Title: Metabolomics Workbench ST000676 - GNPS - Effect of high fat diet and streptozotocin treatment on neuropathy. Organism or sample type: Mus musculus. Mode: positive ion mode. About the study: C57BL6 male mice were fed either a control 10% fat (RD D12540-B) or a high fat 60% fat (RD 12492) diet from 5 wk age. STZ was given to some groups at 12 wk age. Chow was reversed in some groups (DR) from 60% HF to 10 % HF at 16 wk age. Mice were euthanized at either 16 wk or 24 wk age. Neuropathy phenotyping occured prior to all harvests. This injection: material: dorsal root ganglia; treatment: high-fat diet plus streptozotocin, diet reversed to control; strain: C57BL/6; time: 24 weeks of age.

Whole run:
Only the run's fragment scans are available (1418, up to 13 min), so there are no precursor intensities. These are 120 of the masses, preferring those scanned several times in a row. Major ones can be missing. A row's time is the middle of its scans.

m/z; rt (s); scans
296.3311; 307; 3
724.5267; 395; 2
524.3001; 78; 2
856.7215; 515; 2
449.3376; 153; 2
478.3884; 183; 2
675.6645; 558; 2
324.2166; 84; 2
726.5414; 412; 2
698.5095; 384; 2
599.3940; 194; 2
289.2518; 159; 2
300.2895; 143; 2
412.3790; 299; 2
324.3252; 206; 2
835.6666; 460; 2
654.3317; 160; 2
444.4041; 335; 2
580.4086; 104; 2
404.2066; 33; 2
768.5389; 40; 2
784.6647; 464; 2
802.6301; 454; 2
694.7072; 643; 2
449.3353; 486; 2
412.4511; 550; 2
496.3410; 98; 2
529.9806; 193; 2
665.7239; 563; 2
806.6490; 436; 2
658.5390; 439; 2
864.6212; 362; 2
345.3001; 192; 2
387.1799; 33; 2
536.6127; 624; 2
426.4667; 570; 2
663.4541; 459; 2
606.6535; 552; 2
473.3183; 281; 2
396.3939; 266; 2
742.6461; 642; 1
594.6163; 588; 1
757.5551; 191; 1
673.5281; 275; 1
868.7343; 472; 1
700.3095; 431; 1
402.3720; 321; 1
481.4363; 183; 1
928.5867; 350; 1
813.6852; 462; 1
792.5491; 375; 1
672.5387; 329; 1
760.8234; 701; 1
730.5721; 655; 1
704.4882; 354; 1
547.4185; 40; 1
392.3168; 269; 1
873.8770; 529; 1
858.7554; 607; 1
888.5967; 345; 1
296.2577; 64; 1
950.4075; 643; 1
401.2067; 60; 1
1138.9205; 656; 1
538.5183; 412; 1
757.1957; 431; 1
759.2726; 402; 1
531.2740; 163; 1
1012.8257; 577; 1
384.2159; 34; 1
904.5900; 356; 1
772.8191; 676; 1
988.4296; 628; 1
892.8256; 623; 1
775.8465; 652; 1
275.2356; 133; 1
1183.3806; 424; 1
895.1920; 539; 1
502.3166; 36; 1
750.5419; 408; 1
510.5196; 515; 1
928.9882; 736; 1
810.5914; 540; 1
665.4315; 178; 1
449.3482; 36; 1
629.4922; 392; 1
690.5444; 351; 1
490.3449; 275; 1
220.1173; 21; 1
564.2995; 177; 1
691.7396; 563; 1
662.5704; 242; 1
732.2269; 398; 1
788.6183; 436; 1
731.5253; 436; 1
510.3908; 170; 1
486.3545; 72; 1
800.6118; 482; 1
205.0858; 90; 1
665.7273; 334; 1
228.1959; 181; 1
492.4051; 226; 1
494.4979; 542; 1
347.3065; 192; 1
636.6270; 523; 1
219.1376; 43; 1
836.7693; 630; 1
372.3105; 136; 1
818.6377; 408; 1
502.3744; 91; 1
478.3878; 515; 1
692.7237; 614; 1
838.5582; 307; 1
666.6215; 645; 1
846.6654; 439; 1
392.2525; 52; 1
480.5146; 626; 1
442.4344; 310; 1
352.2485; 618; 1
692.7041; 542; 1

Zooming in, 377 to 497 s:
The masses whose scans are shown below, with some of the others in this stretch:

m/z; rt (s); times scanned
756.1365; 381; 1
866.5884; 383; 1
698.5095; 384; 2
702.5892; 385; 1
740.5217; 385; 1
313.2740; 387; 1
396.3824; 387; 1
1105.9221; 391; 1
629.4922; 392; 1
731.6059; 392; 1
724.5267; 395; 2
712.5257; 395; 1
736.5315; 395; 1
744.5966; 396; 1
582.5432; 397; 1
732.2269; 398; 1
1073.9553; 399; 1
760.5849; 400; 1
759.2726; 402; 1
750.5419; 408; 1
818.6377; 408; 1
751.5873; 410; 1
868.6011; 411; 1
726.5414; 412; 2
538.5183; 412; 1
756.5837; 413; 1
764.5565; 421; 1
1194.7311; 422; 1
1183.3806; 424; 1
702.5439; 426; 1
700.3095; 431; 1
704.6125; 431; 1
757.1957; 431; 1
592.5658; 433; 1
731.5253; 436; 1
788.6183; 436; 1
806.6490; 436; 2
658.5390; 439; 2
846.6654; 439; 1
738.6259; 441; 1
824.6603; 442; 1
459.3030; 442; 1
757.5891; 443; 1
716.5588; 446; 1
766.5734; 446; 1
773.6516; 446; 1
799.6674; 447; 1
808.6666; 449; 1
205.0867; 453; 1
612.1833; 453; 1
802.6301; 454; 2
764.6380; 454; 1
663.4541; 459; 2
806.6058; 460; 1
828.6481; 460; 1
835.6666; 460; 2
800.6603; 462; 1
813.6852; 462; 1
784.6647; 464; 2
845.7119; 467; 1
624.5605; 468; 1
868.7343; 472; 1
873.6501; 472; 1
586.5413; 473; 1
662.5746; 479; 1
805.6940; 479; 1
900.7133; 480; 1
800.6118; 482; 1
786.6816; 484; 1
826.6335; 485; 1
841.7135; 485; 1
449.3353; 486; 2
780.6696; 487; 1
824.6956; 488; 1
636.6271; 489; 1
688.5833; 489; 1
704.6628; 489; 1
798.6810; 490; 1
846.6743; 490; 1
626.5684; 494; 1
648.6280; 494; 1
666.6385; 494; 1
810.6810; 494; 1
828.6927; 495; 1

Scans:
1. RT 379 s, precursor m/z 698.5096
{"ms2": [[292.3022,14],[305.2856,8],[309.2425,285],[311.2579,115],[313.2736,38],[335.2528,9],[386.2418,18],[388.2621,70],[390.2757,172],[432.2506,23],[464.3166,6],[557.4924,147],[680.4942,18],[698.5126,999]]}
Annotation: C39H73NO7P+; most likely C39H72NO7P as [M+H]+. No structure assigned. Confidence 0.97. Class: Glycerophospholipids.
Peaks: 292.3022 C20H38N+ | 309.2425 C19H33O3+ | 311.2579 C19H35O3+ | 313.2736 C19H37O3+ | 388.2621 C20H39NO4P+ | 390.2757 C20H41NO4P+ | 432.2506 C21H39NO6P+ | 557.4924 C37H65O3+ | 698.5126 C39H73NO7P+ (precursor)

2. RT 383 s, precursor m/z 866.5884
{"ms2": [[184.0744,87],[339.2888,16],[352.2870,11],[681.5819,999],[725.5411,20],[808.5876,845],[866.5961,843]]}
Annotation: PS 42:5, C48H84NO10P, [M+H]+; phosphatidylserine by its class-specific fragments.
Peaks: 808.5876 C46H83NO8P+ loss of C2H2O2 | 866.5961 C48H85NO10P+ (precursor)

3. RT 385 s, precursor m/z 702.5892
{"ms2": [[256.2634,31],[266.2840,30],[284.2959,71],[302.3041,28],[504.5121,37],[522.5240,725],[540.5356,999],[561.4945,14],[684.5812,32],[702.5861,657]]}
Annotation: Level 3: C40H79NO8 | [M+H]+ | HexCer 34:0;O2 or isomer. Class: hexosylceramide.
Peaks: 256.2634 C16H34NO+ | 266.2840 C18H36N+ | 284.2959 C18H38NO+ | 504.5121 C34H66NO+ | 522.5240 C34H68NO2+ | 540.5356 C34H70NO3+ | 702.5861 C40H80NO8+ (precursor)

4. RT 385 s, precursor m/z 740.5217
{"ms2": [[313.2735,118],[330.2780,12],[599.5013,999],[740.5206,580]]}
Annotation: Ion formula C41H75NO8P+; adduct and structure open. Confidence 1.00. Class: Glycerophospholipids.
Peaks: 313.2735 C19H37O3+ | 599.5013 C39H67O4+ | 740.5206 C41H75NO8P+ (precursor)

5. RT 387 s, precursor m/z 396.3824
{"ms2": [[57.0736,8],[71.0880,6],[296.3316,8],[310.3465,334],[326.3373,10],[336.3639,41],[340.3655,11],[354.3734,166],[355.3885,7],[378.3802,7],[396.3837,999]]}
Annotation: Ion formula C25H50NO2+; adduct and structure open. Confidence 0.96.
Peaks: 310.3465 C21H44N+ loss of C4H6O2 | 336.3639 C23H46N+ loss of C2H4O2 | 354.3734 C23H48NO+ loss of C2H2O | 396.3837 C25H50NO2+ (precursor)

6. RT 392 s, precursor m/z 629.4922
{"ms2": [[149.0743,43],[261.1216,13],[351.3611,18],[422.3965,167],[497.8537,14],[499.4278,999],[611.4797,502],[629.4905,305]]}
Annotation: C35H69N2O5S+; most likely C35H68N2O5S as [M+H]+. No structure assigned. Confidence 0.98.
Peaks: 149.0743 C5H13N2OS+ | 611.4797 C35H67N2O4S+ loss of H2O | 629.4905 C35H69N2O5S+ (precursor)
Chance of each structure for C35H68N2O5S [M+H]+: CCCCCCCCCCCCCCCCCCCCCCCC(=O)SCCNC(=O)CCNC(=O)C(O)C(C)(C)CO (in silico), p=0.11 | none of these, p=0.89

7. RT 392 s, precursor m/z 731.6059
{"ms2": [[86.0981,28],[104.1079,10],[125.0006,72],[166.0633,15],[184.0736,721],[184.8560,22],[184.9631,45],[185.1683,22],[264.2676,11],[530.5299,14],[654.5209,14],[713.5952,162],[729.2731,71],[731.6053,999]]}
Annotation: Fragments are those of a sphingomyelin. Mass fits SM 36:1;O2, C41H83N2O6P, as [M+H]+.
Peaks: 125.0006 C2H6O4P+ | 184.0736 C5H15NO4P+ | 713.5952 C41H82N2O5P+ loss of H2O | 731.6053 C41H84N2O6P+ (precursor)

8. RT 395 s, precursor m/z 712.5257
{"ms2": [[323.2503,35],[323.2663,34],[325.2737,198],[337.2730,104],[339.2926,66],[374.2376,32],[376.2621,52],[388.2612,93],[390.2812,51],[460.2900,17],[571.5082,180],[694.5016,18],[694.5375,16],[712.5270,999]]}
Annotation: C40H75NO7P+; most likely C40H74NO7P as [M+H]+. No structure assigned. Confidence 0.95. Class: Glycerophospholipids.
Peaks: 325.2737 C20H37O3+ | 337.2730 C21H37O3+ | 339.2926 C24H37N+• | 388.2612 C20H39NO4P+ | 390.2812 C27H36NO+ | 571.5082 C38H67O3+ | 712.5270 C40H75NO7P+ (precursor)

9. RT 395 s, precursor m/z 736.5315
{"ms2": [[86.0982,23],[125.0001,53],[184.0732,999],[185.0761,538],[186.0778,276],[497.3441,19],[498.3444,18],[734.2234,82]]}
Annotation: Level 3: PC O-34:6 | C42H74NO7P | [M+H]+. Only the total of carbons and double bonds is known.
Peaks: 125.0001 C2H6O4P+ | 184.0732 C5H15NO4P+

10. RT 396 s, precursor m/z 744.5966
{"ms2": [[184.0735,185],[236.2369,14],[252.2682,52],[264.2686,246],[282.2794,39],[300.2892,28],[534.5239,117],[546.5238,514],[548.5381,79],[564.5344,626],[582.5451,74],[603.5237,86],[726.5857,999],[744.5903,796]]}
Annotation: Level 3: related to HexCer 35:1;O2, with +CH2O (+30.0106 Da). 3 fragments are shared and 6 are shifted. Likely C42H81NO9, observed as [M+H]+. The formula is firmer than the structure.
Peaks: 252.2682 C17H34N+ | 264.2686 C18H34N+ | 282.2794 C18H36NO+ | 300.2892 C18H38NO2+ | 534.5239 C35H68NO2+ | 546.5238 C36H68NO2+ | 548.5381 C36H70NO2+ | 564.5344 C36H70NO3+ | 726.5857 C42H80NO8+ loss of H2O

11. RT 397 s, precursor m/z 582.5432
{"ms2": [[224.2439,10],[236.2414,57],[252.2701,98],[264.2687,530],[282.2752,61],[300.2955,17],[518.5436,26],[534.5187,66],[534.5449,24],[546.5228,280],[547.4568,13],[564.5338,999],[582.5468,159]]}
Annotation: Lipid Cer 36:1;O3 (C36H71NO4, [M+H]+); chains and positions are not fixed. Confidence 0.97.
Peaks: 252.2701 C17H34N+ | 264.2687 C18H34N+ | 546.5228 C36H68NO2+ loss of 2 H2O | 564.5338 C36H70NO3+ loss of H2O | 582.5468 C36H72NO4+ (precursor)

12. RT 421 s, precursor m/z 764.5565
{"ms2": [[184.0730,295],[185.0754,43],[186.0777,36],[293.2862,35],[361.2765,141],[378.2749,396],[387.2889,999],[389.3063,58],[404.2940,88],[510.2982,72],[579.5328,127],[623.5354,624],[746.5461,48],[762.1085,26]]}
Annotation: Ion formula C44H79NO7P+; adduct and structure open. Confidence 1.00. Class: Glycerophospholipids.
Peaks: 184.0730 C5H15NO4P+ | 378.2749 C19H41NO4P+ | 387.2889 C25H39O3+ | 389.3063 C25H41O3+ | 510.2982 C27H45NO6P+ | 579.5328 C37H71O4+ | 746.5461 C44H77NO6P+ loss of H2O

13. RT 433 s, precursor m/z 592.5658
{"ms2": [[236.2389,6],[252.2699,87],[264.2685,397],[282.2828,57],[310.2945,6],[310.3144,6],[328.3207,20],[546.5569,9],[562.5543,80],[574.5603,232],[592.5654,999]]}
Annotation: Ion formula C38H74NO3+; adduct and structure open. Confidence 1.00. Class: Sphingolipids.
Peaks: 252.2699 C17H34N+ | 264.2685 C18H34N+ | 328.3207 C20H42NO2+ | 562.5543 C37H72NO2+ loss of CH2O | 574.5603 C38H72NO2+ loss of H2O | 592.5654 C38H74NO3+ (precursor)

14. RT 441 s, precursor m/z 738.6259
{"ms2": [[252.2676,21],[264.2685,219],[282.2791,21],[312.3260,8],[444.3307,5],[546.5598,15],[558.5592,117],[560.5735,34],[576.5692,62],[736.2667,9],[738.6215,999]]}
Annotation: Ion formula C44H84NO7+; adduct and structure open. Confidence 0.98. Class: Sphingolipids.
Peaks: 252.2676 C17H34N+ | 264.2685 C18H34N+ | 282.2791 C18H36NO+ | 546.5598 C37H72NO+ | 558.5592 C38H72NO+ | 560.5735 C38H74NO+ | 576.5692 C38H74NO2+ | 738.6215 C44H84NO7+ (precursor)

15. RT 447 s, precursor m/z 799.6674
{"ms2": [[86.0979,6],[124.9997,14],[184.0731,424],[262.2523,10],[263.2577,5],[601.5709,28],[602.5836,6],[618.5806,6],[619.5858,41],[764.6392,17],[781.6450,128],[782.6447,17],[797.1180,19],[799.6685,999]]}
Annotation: SM 41:2;O2, C46H91N2O6P, [M+H]+; sphingomyelin by its class-specific fragments.
Peaks: 184.0731 C5H15NO4P+ | 619.5858 C44H75O+ | 799.6685 C46H92N2O6P+ (precursor)

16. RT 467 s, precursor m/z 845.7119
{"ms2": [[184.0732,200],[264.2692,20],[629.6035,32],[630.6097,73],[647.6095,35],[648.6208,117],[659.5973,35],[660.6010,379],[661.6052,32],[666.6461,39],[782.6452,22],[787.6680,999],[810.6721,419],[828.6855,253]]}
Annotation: Lipid HexCer 42:1;O3 (C48H93NO9, [M+NH4]+); chains and positions are not fixed. Confidence 0.91.
Peaks: 787.6680 C46H91O9+ loss of C2H6N2

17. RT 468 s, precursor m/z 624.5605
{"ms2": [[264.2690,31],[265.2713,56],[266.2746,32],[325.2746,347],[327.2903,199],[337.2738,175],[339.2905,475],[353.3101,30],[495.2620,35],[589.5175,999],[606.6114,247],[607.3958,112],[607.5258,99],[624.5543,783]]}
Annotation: C38H74NO5+; most likely C38H70O5 as [M+NH4]+. No structure assigned. Confidence 0.97. Class: Glycerolipids.
Peaks: 325.2746 C20H37O3+ | 327.2903 C20H39O3+ | 337.2738 C21H37O3+ | 339.2905 C21H39O3+ | 589.5175 C38H69O4+ loss of H2O + NH3 | 624.5543 C38H74NO5+ (precursor)

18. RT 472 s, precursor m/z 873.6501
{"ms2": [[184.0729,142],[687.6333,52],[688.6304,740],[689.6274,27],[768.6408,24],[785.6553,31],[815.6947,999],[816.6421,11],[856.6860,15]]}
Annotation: Tentative composition C50H92NNaO7P+. The selected precursor is its M+1 isotope peak.

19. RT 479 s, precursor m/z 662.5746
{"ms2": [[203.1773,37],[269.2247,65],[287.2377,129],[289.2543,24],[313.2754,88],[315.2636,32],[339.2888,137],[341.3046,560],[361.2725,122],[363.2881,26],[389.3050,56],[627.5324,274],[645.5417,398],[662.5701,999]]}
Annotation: Lipid: DG 38:4 (C41H72O5, [M+NH4]+).
Peaks: 287.2377 C20H31O+ | 289.2543 C20H33O+ | 313.2754 C19H37O3+ | 339.2888 C21H39O3+ | 341.3046 C21H41O3+ | 361.2725 C23H37O3+ | 363.2881 C23H39O3+ | 389.3050 C25H41O3+ | 627.5324 C41H71O4+ loss of H2O + NH3 | 662.5701 C41H76NO5+ (precursor)

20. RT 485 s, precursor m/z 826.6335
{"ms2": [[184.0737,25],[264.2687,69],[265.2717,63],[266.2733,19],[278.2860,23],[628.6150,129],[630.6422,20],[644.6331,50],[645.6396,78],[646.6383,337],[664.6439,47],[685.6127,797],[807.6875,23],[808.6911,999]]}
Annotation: Lipid: PE 42:3 (C47H88NO8P, [M+H]+).
Peaks: 264.2687 C18H34N+ | 644.6331 C43H82NO2+ | 664.6439 C46H82NO+ | 685.6127 C45H81O4+

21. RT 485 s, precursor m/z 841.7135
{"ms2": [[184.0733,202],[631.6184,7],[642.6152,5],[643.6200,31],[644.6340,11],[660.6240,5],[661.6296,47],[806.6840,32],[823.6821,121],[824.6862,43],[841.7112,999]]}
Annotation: [M+H]+ of SM 44:2;O2, C49H97N2O6P (rule-based lipid annotation). Sum composition; the individual chains are not resolved.
Peaks: 184.0733 C5H15NO4P+ | 644.6340 C43H82NO2+ | 806.6840 C49H93NO5P+ loss of H2O + NH3 | 823.6821 C49H94NO6P+• | 841.7112 C49H98N2O6P+ (precursor)

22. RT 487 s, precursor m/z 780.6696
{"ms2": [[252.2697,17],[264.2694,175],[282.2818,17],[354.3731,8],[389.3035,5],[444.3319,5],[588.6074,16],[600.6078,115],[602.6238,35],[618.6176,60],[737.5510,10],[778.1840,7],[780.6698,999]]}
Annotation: Ion formula C47H90NO7+; adduct and structure open. Confidence 0.98.
Peaks: 252.2697 C17H34N+ | 264.2694 C18H34N+ | 354.3731 C23H48NO+ | 588.6074 C40H78NO+ | 600.6078 C41H78NO+ | 602.6238 C41H80NO+ | 618.6176 C41H80NO2+ | 780.6698 C47H90NO7+ (precursor)

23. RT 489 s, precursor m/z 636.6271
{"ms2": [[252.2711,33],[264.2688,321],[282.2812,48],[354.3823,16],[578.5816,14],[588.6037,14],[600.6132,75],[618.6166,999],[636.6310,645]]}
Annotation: ceramide; Cer 18:1;O2/23:0; C41H81NO3; [M+H]+. Double-bond positions are not determined.
Peaks: 264.2688 C18H34N+ | 282.2812 C18H36NO+ | 618.6166 C41H80NO2+ loss of H2O | 636.6310 C41H82NO3+ (precursor)

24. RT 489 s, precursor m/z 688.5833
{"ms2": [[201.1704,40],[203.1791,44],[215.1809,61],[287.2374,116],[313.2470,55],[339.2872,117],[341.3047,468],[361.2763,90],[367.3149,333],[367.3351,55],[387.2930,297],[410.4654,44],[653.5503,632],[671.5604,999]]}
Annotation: DG 18:0_22:5, C43H74O5, [M+NH4]+; diacylglycerol by its class-specific fragments. Double-bond positions are not determined.
Peaks: 203.1791 C15H23+ | 215.1809 C16H23+ | 287.2374 C20H31O+ | 341.3047 C21H41O3+ | 367.3351 C27H43+ | 653.5503 C43H73O4+ loss of H2O + NH3 | 671.5604 C43H75O5+ loss of NH3

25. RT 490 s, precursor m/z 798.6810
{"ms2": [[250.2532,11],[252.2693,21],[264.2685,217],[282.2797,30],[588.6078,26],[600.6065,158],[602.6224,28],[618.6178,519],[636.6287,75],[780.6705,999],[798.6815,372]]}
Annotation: C47H92NO8+; most likely C47H91NO8 as [M+H]+. No structure assigned. Confidence 1.00. Class: Sphingolipids.
Peaks: 264.2685 C18H34N+ | 600.6065 C41H78NO+ | 618.6178 C41H80NO2+ | 636.6287 C41H82NO3+ | 780.6705 C47H90NO7+ loss of H2O | 798.6815 C47H92NO8+ (precursor)

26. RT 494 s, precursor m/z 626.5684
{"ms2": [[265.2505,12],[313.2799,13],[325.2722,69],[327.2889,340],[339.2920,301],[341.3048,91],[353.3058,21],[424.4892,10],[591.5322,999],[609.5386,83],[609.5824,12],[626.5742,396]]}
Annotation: Ion formula C38H76NO5+; adduct and structure open. Confidence 1.00. Class: Glycerolipids.
Peaks: 325.2722 C20H37O3+ | 327.2889 C20H39O3+ | 341.3048 C21H41O3+ | 591.5322 C38H71O4+ loss of H2O + NH3 | 626.5742 C38H76NO5+ (precursor)

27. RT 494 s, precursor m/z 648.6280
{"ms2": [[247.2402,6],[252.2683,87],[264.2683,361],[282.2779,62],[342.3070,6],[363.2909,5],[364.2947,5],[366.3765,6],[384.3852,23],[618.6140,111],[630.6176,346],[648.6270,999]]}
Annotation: The fragments point to ceramide: Cer 18:1;O2/24:1, C42H81NO3, [M+H]+. Double-bond positions are not determined.
Peaks: 252.2683 C17H34N+ | 264.2683 C18H34N+ | 282.2779 C18H36NO+ | 384.3852 C24H50NO2+ | 630.6176 C42H80NO2+ loss of H2O | 648.6270 C42H82NO3+ (precursor)

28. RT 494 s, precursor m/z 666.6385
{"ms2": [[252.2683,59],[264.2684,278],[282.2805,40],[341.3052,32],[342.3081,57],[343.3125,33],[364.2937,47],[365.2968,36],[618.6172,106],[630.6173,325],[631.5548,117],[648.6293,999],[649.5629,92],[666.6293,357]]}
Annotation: Lipid Cer 42:1;O3 (C42H83NO4, [M+H]+); chains and positions are not fixed. Confidence 0.98.
Peaks: 252.2683 C17H34N+ | 264.2684 C18H34N+ | 618.6172 C41H80NO2+ loss of CH4O2 | 630.6173 C42H80NO2+ loss of 2 H2O | 648.6293 C42H82NO3+ loss of H2O

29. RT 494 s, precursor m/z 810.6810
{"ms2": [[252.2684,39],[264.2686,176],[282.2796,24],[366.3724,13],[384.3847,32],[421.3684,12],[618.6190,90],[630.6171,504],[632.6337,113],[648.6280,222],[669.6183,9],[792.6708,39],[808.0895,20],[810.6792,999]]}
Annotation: [M+H]+ of HexCer 18:1;O2/24:1, C48H91NO8 (rule-based lipid annotation). Double-bond positions are not determined.
Peaks: 252.2684 C17H34N+ | 264.2686 C18H34N+ | 282.2796 C18H36NO+ | 384.3847 C24H50NO2+ | 618.6190 C41H80NO2+ | 630.6171 C42H80NO2+ | 632.6337 C42H82NO2+ | 648.6280 C42H82NO3+ | 792.6708 C48H90NO7+ loss of H2O | 810.6792 C48H92NO8+ (precursor)

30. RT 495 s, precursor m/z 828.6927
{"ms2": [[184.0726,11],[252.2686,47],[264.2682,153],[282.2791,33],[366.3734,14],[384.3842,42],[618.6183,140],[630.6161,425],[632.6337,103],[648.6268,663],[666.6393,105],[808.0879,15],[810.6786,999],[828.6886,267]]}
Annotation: C48H94NO9+; most likely C48H93NO9 as [M+H]+. No structure assigned. Confidence 1.00. Class: Sphingolipids.
Peaks: 252.2686 C17H34N+ | 264.2682 C18H34N+ | 384.3842 C24H50NO2+ | 618.6183 C41H80NO2+ | 630.6161 C42H80NO2+ | 632.6337 C42H82NO2+ | 648.6268 C42H82NO3+ | 666.6393 C42H84NO4+ | 810.6786 C48H92NO8+ loss of H2O | 828.6886 C48H94NO9+ (precursor)

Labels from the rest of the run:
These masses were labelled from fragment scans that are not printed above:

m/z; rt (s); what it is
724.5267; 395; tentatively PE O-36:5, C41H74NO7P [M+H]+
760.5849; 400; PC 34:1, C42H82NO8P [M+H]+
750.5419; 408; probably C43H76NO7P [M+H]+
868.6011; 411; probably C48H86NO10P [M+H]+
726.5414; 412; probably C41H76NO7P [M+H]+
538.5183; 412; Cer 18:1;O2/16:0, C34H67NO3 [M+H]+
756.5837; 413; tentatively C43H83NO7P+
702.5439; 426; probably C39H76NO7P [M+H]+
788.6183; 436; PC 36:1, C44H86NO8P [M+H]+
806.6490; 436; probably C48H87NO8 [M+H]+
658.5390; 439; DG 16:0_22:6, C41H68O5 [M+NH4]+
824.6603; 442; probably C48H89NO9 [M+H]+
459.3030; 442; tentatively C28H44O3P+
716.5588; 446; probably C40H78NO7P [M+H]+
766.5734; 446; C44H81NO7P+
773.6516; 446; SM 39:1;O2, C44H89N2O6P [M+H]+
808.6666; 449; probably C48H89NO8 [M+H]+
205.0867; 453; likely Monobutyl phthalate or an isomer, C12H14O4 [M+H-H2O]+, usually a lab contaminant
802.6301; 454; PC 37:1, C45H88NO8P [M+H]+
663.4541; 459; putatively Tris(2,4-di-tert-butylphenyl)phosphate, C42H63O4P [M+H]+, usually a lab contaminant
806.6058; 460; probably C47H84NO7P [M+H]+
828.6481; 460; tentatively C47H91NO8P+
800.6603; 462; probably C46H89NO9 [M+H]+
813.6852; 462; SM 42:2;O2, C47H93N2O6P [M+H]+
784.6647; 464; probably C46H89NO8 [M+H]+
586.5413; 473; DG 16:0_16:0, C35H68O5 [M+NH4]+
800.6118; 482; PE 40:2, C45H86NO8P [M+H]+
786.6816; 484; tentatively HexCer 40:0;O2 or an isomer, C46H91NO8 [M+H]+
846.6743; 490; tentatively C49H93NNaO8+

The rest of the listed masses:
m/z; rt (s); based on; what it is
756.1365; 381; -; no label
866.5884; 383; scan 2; PS 42:5, C48H84NO10P [M+H]+
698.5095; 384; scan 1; probably C39H72NO7P [M+H]+
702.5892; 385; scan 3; tentatively HexCer 34:0;O2 or an isomer, C40H79NO8 [M+H]+
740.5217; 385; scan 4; C41H75NO8P+
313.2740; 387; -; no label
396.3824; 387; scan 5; C25H50NO2+
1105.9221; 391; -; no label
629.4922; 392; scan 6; probably C35H68N2O5S [M+H]+
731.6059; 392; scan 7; SM 36:1;O2, C41H83N2O6P [M+H]+
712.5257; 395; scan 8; probably C40H74NO7P [M+H]+
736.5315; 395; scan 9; PC O-34:6, C42H74NO7P [M+H]+
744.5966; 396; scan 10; probably C42H81NO9 [M+H]+
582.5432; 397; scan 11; Cer 36:1;O3, C36H71NO4 [M+H]+
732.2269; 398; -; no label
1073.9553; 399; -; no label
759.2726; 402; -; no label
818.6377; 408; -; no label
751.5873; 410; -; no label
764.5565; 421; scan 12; C44H79NO7P+
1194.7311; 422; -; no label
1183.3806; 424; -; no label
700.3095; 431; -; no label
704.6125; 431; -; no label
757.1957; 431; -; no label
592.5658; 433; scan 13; C38H74NO3+
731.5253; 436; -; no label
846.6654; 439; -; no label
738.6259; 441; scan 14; C44H84NO7+
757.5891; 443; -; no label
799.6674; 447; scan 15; SM 41:2;O2, C46H91N2O6P [M+H]+
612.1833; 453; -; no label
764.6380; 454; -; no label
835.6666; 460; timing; probably [M+Na]+ of the molecule that gives 813.6852 (SM 42:2;O2)
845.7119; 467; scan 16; HexCer 42:1;O3, C48H93NO9 [M+NH4]+
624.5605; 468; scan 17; probably C38H70O5 [M+NH4]+
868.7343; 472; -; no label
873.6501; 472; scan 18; perhaps an isotope peak of C50H92NNaO7P+
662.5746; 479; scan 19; DG 38:4, C41H72O5 [M+NH4]+
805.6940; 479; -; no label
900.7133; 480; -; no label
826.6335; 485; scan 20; PE 42:3, C47H88NO8P [M+H]+
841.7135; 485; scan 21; SM 44:2;O2, C49H97N2O6P [M+H]+
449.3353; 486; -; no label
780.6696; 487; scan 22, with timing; probably [M+H-H2O]+ of the molecule that gives 798.6810 (C47H91NO8)
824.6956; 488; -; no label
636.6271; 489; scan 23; Cer 18:1;O2/23:0, C41H81NO3 [M+H]+
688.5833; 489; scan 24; DG 18:0_22:5, C43H74O5 [M+NH4]+
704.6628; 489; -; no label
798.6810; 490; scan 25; probably C47H91NO8 [M+H]+
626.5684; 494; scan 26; C38H76NO5+
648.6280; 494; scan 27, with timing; Cer 18:1;O2/24:1, C42H81NO3 [M+H]+, though it may just be [M+H-H2O]+ of the molecule that gives 666.6385 (Cer 42:1;O3)
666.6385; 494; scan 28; Cer 42:1;O3, C42H83NO4 [M+H]+
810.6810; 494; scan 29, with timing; HexCer 18:1;O2/24:1, C48H91NO8 [M+H]+, though it may just be [M+H-H2O]+ of the molecule that gives 828.6927 (C48H93NO9)
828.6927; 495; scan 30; probably C48H93NO9 [M+H]+

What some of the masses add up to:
- At 462 s, 2 masses probably come from one molecule, SM 42:2;O2 (C47H93N2O6P): 813.6852 [M+H]+ and 835.6666 [M+Na]+.
- At 490 s, 2 masses probably come from one molecule, C47H91NO8: 798.6810 [M+H]+ and 780.6696 [M+H-H2O]+.